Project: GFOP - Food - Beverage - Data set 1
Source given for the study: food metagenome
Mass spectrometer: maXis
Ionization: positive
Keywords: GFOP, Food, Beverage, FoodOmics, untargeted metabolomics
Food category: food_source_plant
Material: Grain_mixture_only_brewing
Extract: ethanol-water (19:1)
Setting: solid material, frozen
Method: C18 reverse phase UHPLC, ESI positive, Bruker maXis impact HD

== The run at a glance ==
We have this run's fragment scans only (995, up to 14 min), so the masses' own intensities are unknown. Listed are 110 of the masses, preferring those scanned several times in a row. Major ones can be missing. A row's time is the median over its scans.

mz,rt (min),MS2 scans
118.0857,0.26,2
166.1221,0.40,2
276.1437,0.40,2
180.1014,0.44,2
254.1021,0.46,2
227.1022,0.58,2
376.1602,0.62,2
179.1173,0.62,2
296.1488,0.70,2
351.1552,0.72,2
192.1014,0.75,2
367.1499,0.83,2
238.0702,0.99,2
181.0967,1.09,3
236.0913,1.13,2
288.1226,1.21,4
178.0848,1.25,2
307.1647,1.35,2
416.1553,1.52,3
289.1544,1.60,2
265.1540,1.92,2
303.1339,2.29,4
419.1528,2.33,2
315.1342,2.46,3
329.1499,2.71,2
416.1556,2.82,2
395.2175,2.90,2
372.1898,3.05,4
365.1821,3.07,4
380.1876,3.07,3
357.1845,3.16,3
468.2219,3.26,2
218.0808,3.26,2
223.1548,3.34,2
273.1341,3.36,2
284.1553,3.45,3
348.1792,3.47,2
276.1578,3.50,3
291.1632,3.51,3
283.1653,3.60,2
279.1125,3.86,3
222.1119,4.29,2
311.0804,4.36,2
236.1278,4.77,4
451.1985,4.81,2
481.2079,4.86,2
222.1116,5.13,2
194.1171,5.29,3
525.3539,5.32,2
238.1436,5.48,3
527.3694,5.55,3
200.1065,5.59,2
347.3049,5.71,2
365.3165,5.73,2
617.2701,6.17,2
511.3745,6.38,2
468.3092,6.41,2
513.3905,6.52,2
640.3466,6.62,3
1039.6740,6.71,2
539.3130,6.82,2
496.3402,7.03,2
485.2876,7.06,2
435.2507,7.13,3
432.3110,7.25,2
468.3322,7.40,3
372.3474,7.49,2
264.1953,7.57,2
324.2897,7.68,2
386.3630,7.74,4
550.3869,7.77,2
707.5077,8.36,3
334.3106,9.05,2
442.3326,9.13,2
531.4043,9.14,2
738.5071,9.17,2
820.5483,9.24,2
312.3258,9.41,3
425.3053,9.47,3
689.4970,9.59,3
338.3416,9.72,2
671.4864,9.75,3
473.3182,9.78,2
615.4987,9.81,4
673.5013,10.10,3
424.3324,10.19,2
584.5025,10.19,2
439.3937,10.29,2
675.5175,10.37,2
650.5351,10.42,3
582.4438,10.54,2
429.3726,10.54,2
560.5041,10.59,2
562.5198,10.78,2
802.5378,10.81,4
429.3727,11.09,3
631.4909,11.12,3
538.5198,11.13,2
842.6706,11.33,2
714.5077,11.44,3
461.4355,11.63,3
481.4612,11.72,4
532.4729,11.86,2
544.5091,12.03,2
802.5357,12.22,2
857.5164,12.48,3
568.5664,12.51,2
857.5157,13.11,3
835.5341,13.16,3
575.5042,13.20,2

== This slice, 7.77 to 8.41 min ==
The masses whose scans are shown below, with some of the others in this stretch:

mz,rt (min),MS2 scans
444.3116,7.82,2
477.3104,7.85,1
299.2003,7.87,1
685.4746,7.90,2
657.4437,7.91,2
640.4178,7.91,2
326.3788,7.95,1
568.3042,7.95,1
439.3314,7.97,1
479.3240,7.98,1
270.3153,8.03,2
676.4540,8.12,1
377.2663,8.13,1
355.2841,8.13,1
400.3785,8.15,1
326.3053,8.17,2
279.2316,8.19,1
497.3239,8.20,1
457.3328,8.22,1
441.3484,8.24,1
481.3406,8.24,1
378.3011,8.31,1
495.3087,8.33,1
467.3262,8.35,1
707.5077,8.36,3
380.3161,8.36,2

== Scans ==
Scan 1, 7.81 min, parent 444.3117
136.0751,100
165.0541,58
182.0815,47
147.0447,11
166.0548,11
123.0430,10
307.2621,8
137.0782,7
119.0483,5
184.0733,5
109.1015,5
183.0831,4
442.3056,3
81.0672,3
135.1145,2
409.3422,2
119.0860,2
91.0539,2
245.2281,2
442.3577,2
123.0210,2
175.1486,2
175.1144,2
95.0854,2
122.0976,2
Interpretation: C27H41NO4, seen as [M+H]+: FA 18:2 amide of tyrosine. Double-bond position and branching are not determined.
Assigned peaks: 182.0815: C9H12NO3+ | 175.1486: C13H19+ | 165.0541: C9H9O3+ | 136.0751: C8H10NO+ | 123.0430: C7H7O2+ | 119.0860: C9H11+ | 119.0483: C8H7O+ | 109.1015: C8H13+ | 95.0854: C7H11+ | 91.0539: C7H7+

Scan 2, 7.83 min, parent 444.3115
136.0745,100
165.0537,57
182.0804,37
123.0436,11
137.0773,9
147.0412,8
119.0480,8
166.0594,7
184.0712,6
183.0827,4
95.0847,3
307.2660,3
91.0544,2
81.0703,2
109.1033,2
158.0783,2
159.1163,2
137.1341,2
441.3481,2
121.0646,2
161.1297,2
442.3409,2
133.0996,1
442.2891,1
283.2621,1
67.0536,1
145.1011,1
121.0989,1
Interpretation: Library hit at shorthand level: FA 18:2 amide of tyrosine | C27H41NO4 | [M+H]+. The chain is known only by its carbons and double bonds.
Assigned peaks: 182.0804: C9H12NO3+ | 165.0537: C9H9O3+ | 136.0745: C8H10NO+ | 123.0436: C7H7O2+ | 121.0646: C8H9O+ | 119.0480: C8H7O+ | 95.0847: C7H11+ | 91.0544: C7H7+ | 81.0703: C6H9+

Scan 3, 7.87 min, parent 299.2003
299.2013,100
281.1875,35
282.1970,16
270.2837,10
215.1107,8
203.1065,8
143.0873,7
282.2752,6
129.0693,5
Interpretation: Best ion formula, uncertain: C20H27O2+. This scan alone may not settle the call. Confidence 0.71.
Assigned peaks: 299.2013: C20H27O2+ (precursor) | 282.1970: C20H26O+• | 281.1875: C20H25O+ loss of H2O | 203.1065: C13H15O2+ loss of C7H12 | 129.0693: C10H9+

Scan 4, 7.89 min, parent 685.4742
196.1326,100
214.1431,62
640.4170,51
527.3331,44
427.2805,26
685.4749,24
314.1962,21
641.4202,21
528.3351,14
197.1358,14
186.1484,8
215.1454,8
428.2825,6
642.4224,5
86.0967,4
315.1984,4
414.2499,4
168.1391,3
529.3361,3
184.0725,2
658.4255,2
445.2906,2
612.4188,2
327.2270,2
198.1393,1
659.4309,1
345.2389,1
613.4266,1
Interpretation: Tentatively Enniatin I, CCC(C)C1OC(=O)C(C(C)C)N(C)C(=O)C(C(C)C)OC(=O)C(C(C)C)N(C)C(=O)C(C(C)CC)OC(=O)C(C(C)C)N(C)C1=O or a related isomer (C35H61N3O9, [M+NH4]+). Confidence 0.52. Likely class: Peptidomimetics.
Assigned peaks: 685.4749: C35H65N4O9+ (precursor) | 640.4170: C33H58N3O9+ loss of C2H7N | 427.2805: C22H39N2O6+ | 314.1962: C16H28NO5+ | 214.1431: C11H20NO3+ | 196.1326: C11H18NO2+ | 186.1484: C10H20NO2+ | 86.0967: C5H12N+

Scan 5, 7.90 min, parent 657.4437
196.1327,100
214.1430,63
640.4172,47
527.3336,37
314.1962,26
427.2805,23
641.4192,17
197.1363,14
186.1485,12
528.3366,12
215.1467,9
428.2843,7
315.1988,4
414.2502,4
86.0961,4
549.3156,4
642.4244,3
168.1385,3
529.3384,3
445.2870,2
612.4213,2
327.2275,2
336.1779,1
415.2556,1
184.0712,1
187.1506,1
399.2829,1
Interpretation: Putatively Enniatin B (C33H57N3O9, [M+NH4]+): CC(C)C1OC(=O)C(C(C)C)N(C)C(=O)C(C(C)C)OC(=O)C(C(C)C)N(C)C(=O)C(C(C)C)OC(=O)C(C(C)C)N(C)C1=O Isomers are not excluded.
Assigned peaks: 640.4172: C33H58N3O9+ loss of NH3 | 612.4213: C32H58N3O8+ loss of CH3NO | 427.2805: C22H39N2O6+ | 399.2829: C21H39N2O5+ | 327.2275: C17H31N2O4+ | 314.1962: C16H28NO5+ | 214.1430: C11H20NO3+ | 196.1327: C11H18NO2+ | 186.1485: C10H20NO2+ | 168.1385: C10H18NO+ | 86.0961: C5H12N+

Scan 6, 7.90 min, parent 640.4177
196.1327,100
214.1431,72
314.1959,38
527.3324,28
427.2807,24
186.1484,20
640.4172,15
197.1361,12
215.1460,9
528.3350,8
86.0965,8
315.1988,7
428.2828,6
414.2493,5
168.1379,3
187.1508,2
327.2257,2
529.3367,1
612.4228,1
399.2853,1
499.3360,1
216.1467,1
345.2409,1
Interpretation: Comes out with scan 5, and the two masses fit one molecule, C33H57N3O9, as [M+NH4]+ there and [M+H]+ here. Putatively Enniatin B (C33H57N3O9, [M+H]+): CC(C)C1OC(=O)C(C(C)C)N(C)C(=O)C(C(C)C)OC(=O)C(C(C)C)N(C)C(=O)C(C(C)C)OC(=O)C(C(C)C)N(C)C1=O.
Assigned peaks: 640.4172: C33H58N3O9+ (precursor) | 612.4228: C32H58N3O8+ loss of CO | 499.3360: C26H47N2O7+ | 427.2807: C22H39N2O6+ | 414.2493: C21H36NO7+ | 399.2853: C21H39N2O5+ | 345.2409: C22H33O3+ | 327.2257: C17H31N2O4+ | 314.1959: C16H28NO5+ | 214.1431: C11H20NO3+ | 196.1327: C11H18NO2+ | 186.1484: C10H20NO2+ | 168.1379: C10H18NO+ | 86.0965: C5H12N+

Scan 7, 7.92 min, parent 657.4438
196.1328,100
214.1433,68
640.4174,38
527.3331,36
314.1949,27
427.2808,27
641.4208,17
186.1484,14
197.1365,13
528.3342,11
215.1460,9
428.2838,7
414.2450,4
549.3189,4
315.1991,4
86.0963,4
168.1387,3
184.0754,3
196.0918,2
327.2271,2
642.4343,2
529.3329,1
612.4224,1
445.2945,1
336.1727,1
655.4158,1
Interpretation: [M+NH4]+, C33H57N3O9, C1(C(C)C)OC(=O)C(C(C)C)N(C)C(=O)C(C(C)C)OC(=O)C(C(C)C)N(C)C(=O)C(C(C)C)OC(=O)C(C(C)C)N(C)C1=O, Enniatin B [level 2] A positional isomer or stereoisomer could give the same spectrum.
Assigned peaks: 640.4174: C33H58N3O9+ loss of NH3 | 612.4224: C32H58N3O8+ loss of CH3NO | 427.2808: C22H39N2O6+ | 327.2271: C17H31N2O4+ | 314.1949: C16H28NO5+ | 214.1433: C11H20NO3+ | 196.1328: C11H18NO2+ | 186.1484: C10H20NO2+ | 168.1387: C10H18NO+ | 86.0963: C5H12N+

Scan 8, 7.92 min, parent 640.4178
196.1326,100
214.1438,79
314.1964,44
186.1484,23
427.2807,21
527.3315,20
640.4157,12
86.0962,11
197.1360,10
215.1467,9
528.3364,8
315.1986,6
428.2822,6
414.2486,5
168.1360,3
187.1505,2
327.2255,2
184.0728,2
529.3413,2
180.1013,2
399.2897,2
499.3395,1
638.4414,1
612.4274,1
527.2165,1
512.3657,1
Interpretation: Appears at about the same time as scan 5, and together they fit one molecule, C33H57N3O9, as [M+NH4]+ there and [M+H]+ here. Enniatin B, C33H57N3O9, [M+H]+, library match (level 2). SMILES CC(C)C1OC(=O)C(C(C)C)N(C)C(=O)C(C(C)C)OC(=O)C(C(C)C)N(C)C(=O)C(C(C)C)OC(=O)C(C(C)C)N(C)C1=O Isomers are not excluded.
Assigned peaks: 640.4157: C33H58N3O9+ (precursor) | 527.3315: C27H47N2O8+ | 499.3395: C31H47O5+ | 427.2807: C22H39N2O6+ | 414.2486: C21H36NO7+ | 327.2255: C17H31N2O4+ | 314.1964: C16H28NO5+ | 214.1438: C11H20NO3+ | 196.1326: C11H18NO2+ | 186.1484: C10H20NO2+ | 86.0962: C5H12N+

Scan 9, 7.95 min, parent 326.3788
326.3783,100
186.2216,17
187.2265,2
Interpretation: Didecyl-dimethylammonium, CCCCCCCCCC[N+](C)(C)CCCCCCCCCC or a close isomer (C22H48N, [M]+). Confidence 0.96.
Assigned peaks: 326.3783: C22H48N+ (precursor) | 186.2216: C12H28N+

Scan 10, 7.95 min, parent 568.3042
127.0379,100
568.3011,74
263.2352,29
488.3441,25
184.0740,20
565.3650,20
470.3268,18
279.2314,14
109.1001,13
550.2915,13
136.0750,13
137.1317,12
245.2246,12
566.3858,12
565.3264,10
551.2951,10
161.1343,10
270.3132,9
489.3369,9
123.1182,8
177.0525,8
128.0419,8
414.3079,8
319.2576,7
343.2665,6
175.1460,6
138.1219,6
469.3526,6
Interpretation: Neutral losses: H2O to 550.2915, SO3 to 488.3441, H3PO4 to 470.3268. Fragments with one fitting formula: 137.1317 C10H17+, 109.1001 C8H13+.

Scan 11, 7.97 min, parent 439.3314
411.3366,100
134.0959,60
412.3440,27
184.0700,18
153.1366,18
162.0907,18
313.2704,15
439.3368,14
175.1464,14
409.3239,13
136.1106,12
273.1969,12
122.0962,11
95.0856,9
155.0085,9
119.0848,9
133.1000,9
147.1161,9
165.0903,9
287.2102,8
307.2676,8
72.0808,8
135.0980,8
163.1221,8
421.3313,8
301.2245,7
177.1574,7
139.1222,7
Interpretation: Likely formula C28H42N2O2 ([M+H]+, ion C28H43N2O2+). Confidence 0.74.
Assigned peaks: 411.3366: C27H43N2O+ loss of CO | 287.2102: C18H27N2O+ | 273.1969: C17H25N2O+ | 165.0903: C10H13O2+ | 163.1221: C10H15N2+ | 162.0907: C10H12NO+ | 147.1161: C11H15+ | 139.1222: C8H15N2+ | 134.0959: C9H12N+ | 133.1000: C10H13+ | 122.0962: C8H12N+ | 119.0848: C9H11+ | 95.0856: C7H11+ | 72.0808: C4H10N+
Possible structures for C28H42N2O2 [M+H]+ (probability): CCCN(CCC1(c2ccc(OC)cc2)CCOC(C)(C)C1)Cc1ccc(N(C)C)cc1 (39%) | none of these (61%)

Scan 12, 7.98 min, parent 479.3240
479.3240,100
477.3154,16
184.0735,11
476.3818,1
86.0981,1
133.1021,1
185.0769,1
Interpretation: Best ion formula, uncertain: C23H48N2O6P+.

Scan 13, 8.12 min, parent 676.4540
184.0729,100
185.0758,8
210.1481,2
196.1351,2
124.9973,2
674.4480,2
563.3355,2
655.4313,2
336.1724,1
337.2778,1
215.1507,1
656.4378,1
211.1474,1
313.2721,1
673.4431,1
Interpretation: Likely formula C35H66NO9P ([M+H]+, ion C35H67NO9P+). Confidence 0.80. Likely class: Glycerophospholipids. This scan alone may not settle the call.
Assigned peaks: 184.0729: C5H15NO4P+

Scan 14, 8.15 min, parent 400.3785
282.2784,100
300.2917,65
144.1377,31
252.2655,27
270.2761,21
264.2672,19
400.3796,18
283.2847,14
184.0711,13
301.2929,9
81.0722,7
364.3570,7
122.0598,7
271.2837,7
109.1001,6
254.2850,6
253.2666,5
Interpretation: Best ion formula, uncertain: C24H50NO3+. This scan alone may not settle the call.

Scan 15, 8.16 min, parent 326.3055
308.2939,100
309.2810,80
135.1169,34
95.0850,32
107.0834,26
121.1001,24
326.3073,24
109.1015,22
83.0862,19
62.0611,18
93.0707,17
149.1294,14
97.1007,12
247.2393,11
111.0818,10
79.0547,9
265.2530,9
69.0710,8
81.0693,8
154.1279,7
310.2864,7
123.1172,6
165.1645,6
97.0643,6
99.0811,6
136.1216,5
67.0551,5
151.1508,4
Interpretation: A weak lead: NAE 18:1, C20H39NO2, [M+H]+. Confidence 0.52.
Assigned peaks: 326.3073: C20H40NO2+ (precursor) | 308.2939: C20H38NO+ loss of H2O | 265.2530: C18H33O+ loss of C2H7NO | 135.1169: C10H15+ | 123.1172: C9H15+ | 121.1001: C9H13+ | 109.1015: C8H13+ | 99.0811: C6H11O+ | 97.1007: C7H13+ | 97.0643: C6H9O+ | 95.0850: C7H11+ | 83.0862: C6H11+ | 81.0693: C6H9+ | 79.0547: C6H7+

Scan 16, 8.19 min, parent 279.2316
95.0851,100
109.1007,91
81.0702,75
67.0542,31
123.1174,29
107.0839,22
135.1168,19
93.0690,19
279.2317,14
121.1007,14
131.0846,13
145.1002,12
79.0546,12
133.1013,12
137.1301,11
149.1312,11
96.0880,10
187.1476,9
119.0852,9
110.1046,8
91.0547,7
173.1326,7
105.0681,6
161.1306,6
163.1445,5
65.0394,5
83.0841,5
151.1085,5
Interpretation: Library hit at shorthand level: FA 18:3 | C18H30O2 | [M+H]+. (fatty acid).
Assigned peaks: 279.2317: C18H31O2+ (precursor) | 149.1312: C11H17+ | 145.1002: C11H13+ | 135.1168: C10H15+ | 133.1013: C10H13+ | 131.0846: C10H11+ | 123.1174: C9H15+ | 121.1007: C9H13+ | 119.0852: C9H11+ | 109.1007: C8H13+ | 95.0851: C7H11+ | 93.0690: C7H9+ | 91.0547: C7H7+ | 81.0702: C6H9+ | 79.0546: C6H7+ | 67.0542: C5H7+

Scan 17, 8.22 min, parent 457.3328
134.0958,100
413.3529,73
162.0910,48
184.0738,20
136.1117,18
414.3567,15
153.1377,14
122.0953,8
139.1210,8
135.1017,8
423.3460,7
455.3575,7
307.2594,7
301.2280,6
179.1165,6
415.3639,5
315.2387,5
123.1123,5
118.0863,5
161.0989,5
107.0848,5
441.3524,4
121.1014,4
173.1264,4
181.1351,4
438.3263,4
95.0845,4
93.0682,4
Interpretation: Fragments with one fitting formula: 153.1377 C9H17N2+, 136.1117 C9H14N+, 134.0958 C9H12N+, 122.0953 C8H12N+.

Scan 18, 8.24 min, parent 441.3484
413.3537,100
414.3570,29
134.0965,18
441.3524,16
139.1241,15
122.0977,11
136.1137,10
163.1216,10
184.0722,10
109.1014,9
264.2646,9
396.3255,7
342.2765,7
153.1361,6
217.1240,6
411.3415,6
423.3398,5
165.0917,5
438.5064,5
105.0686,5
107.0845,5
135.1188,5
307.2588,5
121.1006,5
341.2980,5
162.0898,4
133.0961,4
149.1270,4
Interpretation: Best ion formula, uncertain: C28H45N2O2+. Confidence 0.57.
Assigned peaks: 413.3537: C27H45N2O+ loss of CO | 396.3255: C27H42NO+ loss of CH3NO | 342.2765: C23H36NO+ loss of C5H9NO | 163.1216: C10H15N2+ | 149.1270: C6H17N2O2+ | 134.0965: C9H12N+ | 133.0961: C5H13N2O2+ | 121.1006: C9H13+ | 109.1014: C8H13+ | 107.0845: C8H11+

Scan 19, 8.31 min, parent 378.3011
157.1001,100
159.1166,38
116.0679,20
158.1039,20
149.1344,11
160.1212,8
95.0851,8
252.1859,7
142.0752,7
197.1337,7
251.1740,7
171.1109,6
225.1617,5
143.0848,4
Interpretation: Tentative formulas, best first: C23H40NO3+ 0.58. The first would be C23H39NO3 as [M+H]+. Assuming C23H40NO3+: peaks explained: 159.1166 C12H15+, 157.1001 C12H13+, 143.0848 C11H11+, 95.0851 C7H11+.

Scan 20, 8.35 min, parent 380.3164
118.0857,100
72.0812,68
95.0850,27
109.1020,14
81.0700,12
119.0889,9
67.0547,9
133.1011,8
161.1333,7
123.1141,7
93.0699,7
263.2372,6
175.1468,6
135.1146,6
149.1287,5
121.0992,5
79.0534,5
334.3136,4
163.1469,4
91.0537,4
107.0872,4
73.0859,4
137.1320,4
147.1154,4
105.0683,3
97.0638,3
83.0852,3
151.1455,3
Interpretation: Likely formula C23H41NO3 ([M+H]+, ion C23H42NO3+). Confidence 0.93. Likely class: Carboxylic acids and derivatives.
Assigned peaks: 263.2372: C18H31O+ | 175.1468: C13H19+ | 163.1469: C12H19+ | 133.1011: C10H13+ | 118.0857: C5H12NO2+ | 95.0850: C7H11+ | 93.0699: C7H9+ | 91.0537: C7H7+ | 81.0700: C6H9+ | 79.0534: C6H7+ | 72.0812: C4H10N+ | 67.0547: C5H7+

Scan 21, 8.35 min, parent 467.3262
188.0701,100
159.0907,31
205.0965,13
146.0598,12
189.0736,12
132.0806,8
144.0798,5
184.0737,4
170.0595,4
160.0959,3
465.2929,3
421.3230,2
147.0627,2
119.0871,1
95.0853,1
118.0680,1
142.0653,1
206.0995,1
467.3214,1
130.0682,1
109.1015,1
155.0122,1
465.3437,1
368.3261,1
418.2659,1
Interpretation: C29H42N2O3, seen as [M+H]+: FA 18:2 amide of tryptophan. The chain is known only by its carbons and double bonds.
Assigned peaks: 467.3214: C29H43N2O3+ (precursor) | 205.0965: C11H13N2O2+ | 188.0701: C11H10NO2+ | 170.0595: C11H8NO+ | 159.0907: C10H11N2+ | 146.0598: C9H8NO+ | 144.0798: C10H10N+ | 142.0653: C10H8N+ | 132.0806: C9H10N+ | 95.0853: C7H11+

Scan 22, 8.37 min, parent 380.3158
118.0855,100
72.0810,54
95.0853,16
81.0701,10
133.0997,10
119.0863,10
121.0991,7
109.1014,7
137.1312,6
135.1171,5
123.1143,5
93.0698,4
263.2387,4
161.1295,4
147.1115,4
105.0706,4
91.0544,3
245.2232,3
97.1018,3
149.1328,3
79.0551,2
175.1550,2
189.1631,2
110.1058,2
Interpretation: Likely formula C23H41NO3 ([M+H]+, ion C23H42NO3+). Confidence 0.93.
Assigned peaks: 137.1312: C10H17+ | 135.1171: C10H15+ | 118.0855: C5H12NO2+ | 109.1014: C8H13+ | 95.0853: C7H11+ | 93.0698: C7H9+ | 81.0701: C6H9+ | 72.0810: C4H10N+

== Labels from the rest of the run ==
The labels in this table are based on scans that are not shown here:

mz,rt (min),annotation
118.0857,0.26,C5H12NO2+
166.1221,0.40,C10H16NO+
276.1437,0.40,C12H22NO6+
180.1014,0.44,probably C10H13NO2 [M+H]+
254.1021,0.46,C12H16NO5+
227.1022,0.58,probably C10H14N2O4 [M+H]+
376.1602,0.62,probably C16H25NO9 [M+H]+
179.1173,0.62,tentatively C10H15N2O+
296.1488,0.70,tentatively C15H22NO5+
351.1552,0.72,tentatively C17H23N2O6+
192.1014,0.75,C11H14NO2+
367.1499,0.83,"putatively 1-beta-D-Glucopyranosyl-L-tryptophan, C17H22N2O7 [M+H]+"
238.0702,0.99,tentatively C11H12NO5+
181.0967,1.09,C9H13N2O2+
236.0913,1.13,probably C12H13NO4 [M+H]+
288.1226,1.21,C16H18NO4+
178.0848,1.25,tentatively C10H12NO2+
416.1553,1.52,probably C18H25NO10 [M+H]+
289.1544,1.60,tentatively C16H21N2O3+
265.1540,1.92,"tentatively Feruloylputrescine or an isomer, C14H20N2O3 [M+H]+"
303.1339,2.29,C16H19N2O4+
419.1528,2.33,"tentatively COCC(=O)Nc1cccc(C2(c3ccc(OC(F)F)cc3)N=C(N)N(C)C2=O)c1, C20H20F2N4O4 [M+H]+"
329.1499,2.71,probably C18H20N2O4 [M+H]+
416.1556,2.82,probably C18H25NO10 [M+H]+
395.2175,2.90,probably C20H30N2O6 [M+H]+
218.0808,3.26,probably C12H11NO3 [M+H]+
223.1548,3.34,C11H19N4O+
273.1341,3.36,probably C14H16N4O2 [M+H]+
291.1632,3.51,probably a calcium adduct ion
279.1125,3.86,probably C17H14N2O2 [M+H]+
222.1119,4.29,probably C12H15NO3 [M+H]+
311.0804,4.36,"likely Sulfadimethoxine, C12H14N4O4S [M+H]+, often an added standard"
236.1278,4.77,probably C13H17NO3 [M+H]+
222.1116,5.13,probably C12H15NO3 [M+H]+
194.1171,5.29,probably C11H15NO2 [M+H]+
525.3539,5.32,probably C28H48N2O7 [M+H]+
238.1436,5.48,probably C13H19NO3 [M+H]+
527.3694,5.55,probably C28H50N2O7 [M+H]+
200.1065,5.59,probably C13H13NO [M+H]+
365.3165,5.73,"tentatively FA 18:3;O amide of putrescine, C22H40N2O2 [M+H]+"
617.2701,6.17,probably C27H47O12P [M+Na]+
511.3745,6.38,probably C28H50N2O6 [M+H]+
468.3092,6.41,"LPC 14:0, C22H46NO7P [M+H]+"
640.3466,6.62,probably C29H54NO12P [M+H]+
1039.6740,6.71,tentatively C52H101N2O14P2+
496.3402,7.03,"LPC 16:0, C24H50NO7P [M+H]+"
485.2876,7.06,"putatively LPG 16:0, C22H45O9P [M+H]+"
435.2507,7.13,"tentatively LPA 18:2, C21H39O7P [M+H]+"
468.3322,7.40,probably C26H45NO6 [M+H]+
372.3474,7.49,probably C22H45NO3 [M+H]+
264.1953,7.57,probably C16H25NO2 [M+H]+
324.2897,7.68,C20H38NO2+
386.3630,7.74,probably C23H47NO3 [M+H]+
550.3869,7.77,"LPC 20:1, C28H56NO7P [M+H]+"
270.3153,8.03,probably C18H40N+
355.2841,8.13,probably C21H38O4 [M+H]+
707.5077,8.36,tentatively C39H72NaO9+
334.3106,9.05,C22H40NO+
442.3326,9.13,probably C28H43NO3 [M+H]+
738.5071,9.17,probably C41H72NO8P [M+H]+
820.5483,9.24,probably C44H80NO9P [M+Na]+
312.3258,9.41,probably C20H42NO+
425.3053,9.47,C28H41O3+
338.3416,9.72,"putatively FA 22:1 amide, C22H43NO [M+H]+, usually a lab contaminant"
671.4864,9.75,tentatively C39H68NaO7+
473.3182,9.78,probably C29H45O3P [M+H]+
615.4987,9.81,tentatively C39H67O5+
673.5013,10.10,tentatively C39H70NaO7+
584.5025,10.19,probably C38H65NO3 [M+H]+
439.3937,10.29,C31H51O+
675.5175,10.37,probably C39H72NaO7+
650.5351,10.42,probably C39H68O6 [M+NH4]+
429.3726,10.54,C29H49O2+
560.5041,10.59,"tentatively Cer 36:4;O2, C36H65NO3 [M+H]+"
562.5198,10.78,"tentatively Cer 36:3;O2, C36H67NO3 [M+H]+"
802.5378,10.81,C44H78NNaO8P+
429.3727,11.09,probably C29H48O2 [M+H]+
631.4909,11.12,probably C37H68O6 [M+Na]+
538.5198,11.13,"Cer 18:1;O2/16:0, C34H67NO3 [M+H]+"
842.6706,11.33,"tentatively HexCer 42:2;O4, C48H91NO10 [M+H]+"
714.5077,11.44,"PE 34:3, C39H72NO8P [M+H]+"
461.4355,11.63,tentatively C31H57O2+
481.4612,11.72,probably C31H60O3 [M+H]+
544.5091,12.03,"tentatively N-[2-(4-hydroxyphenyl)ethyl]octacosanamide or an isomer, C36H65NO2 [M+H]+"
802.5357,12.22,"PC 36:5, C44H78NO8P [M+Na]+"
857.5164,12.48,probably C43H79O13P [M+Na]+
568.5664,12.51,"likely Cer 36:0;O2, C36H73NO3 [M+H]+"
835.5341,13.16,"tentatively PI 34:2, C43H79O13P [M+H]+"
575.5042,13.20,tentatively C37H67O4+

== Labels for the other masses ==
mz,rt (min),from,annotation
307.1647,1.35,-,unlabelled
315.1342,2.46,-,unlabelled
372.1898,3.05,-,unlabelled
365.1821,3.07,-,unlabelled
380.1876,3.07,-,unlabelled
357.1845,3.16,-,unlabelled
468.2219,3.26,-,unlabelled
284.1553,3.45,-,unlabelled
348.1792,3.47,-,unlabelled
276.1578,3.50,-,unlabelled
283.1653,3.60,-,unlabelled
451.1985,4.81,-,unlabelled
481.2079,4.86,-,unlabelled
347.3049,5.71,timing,probably [M+H-H2O]+ of the molecule that gives 365.3165 (tentatively FA 18:3;O amide of putrescine)
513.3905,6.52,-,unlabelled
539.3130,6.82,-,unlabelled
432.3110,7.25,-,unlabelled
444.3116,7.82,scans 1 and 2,"putatively FA 18:2 amide of tyrosine, C27H41NO4 [M+H]+"
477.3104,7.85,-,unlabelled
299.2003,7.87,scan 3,tentatively C20H27O2+
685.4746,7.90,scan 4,"tentatively Enniatin I or an isomer, C35H61N3O9 [M+NH4]+"
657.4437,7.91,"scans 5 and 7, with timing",probably [M+NH4]+ of the molecule that gives 640.4178 (putatively Enniatin B)
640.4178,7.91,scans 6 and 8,"putatively Enniatin B, C33H57N3O9 [M+H]+"
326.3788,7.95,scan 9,"Didecyl-dimethylammonium or an isomer, C22H48N [M]+, usually a lab contaminant"
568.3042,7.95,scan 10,unlabelled
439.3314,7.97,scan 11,probably C28H42N2O2 [M+H]+
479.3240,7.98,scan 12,tentatively C23H48N2O6P+
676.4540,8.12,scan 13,probably C35H66NO9P [M+H]+
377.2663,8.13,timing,probably [M+Na]+ of the molecule that gives 355.2841 (C21H38O4)
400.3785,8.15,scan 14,tentatively C24H50NO3+
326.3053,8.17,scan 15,"tentatively NAE 18:1, C20H39NO2 [M+H]+"
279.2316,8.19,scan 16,"putatively FA 18:3, C18H30O2 [M+H]+"
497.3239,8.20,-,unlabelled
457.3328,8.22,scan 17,unlabelled
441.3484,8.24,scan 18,tentatively C28H45N2O2+
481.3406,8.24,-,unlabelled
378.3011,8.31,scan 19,unlabelled
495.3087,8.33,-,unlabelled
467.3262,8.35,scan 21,"putatively FA 18:2 amide of tryptophan, C29H42N2O3 [M+H]+"
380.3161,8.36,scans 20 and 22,probably C23H41NO3 [M+H]+
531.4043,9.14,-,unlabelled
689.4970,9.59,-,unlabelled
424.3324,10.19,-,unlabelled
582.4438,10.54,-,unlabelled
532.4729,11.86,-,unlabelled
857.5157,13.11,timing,probably [M+Na]+ of the molecule that gives 835.5341 (tentatively PI 34:2)

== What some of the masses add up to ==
- At 5.73 min, 2 masses probably come from one molecule, tentatively FA 18:3;O amide of putrescine (C22H40N2O2): 365.3165 [M+H]+ and 347.3049 [M+H-H2O]+.
- At 7.91 min, 2 masses probably come from one molecule, putatively Enniatin B (C33H57N3O9): 640.4178 [M+H]+ and 657.4437 [M+NH4]+.
- At 8.13 min, 2 masses probably come from one molecule, C21H38O4: 355.2841 [M+H]+ and 377.2663 [M+Na]+.
- At 13.16 min, 2 masses probably come from one molecule, tentatively PI 34:2 (C43H79O13P): 835.5341 [M+H]+ and 857.5157 [M+Na]+.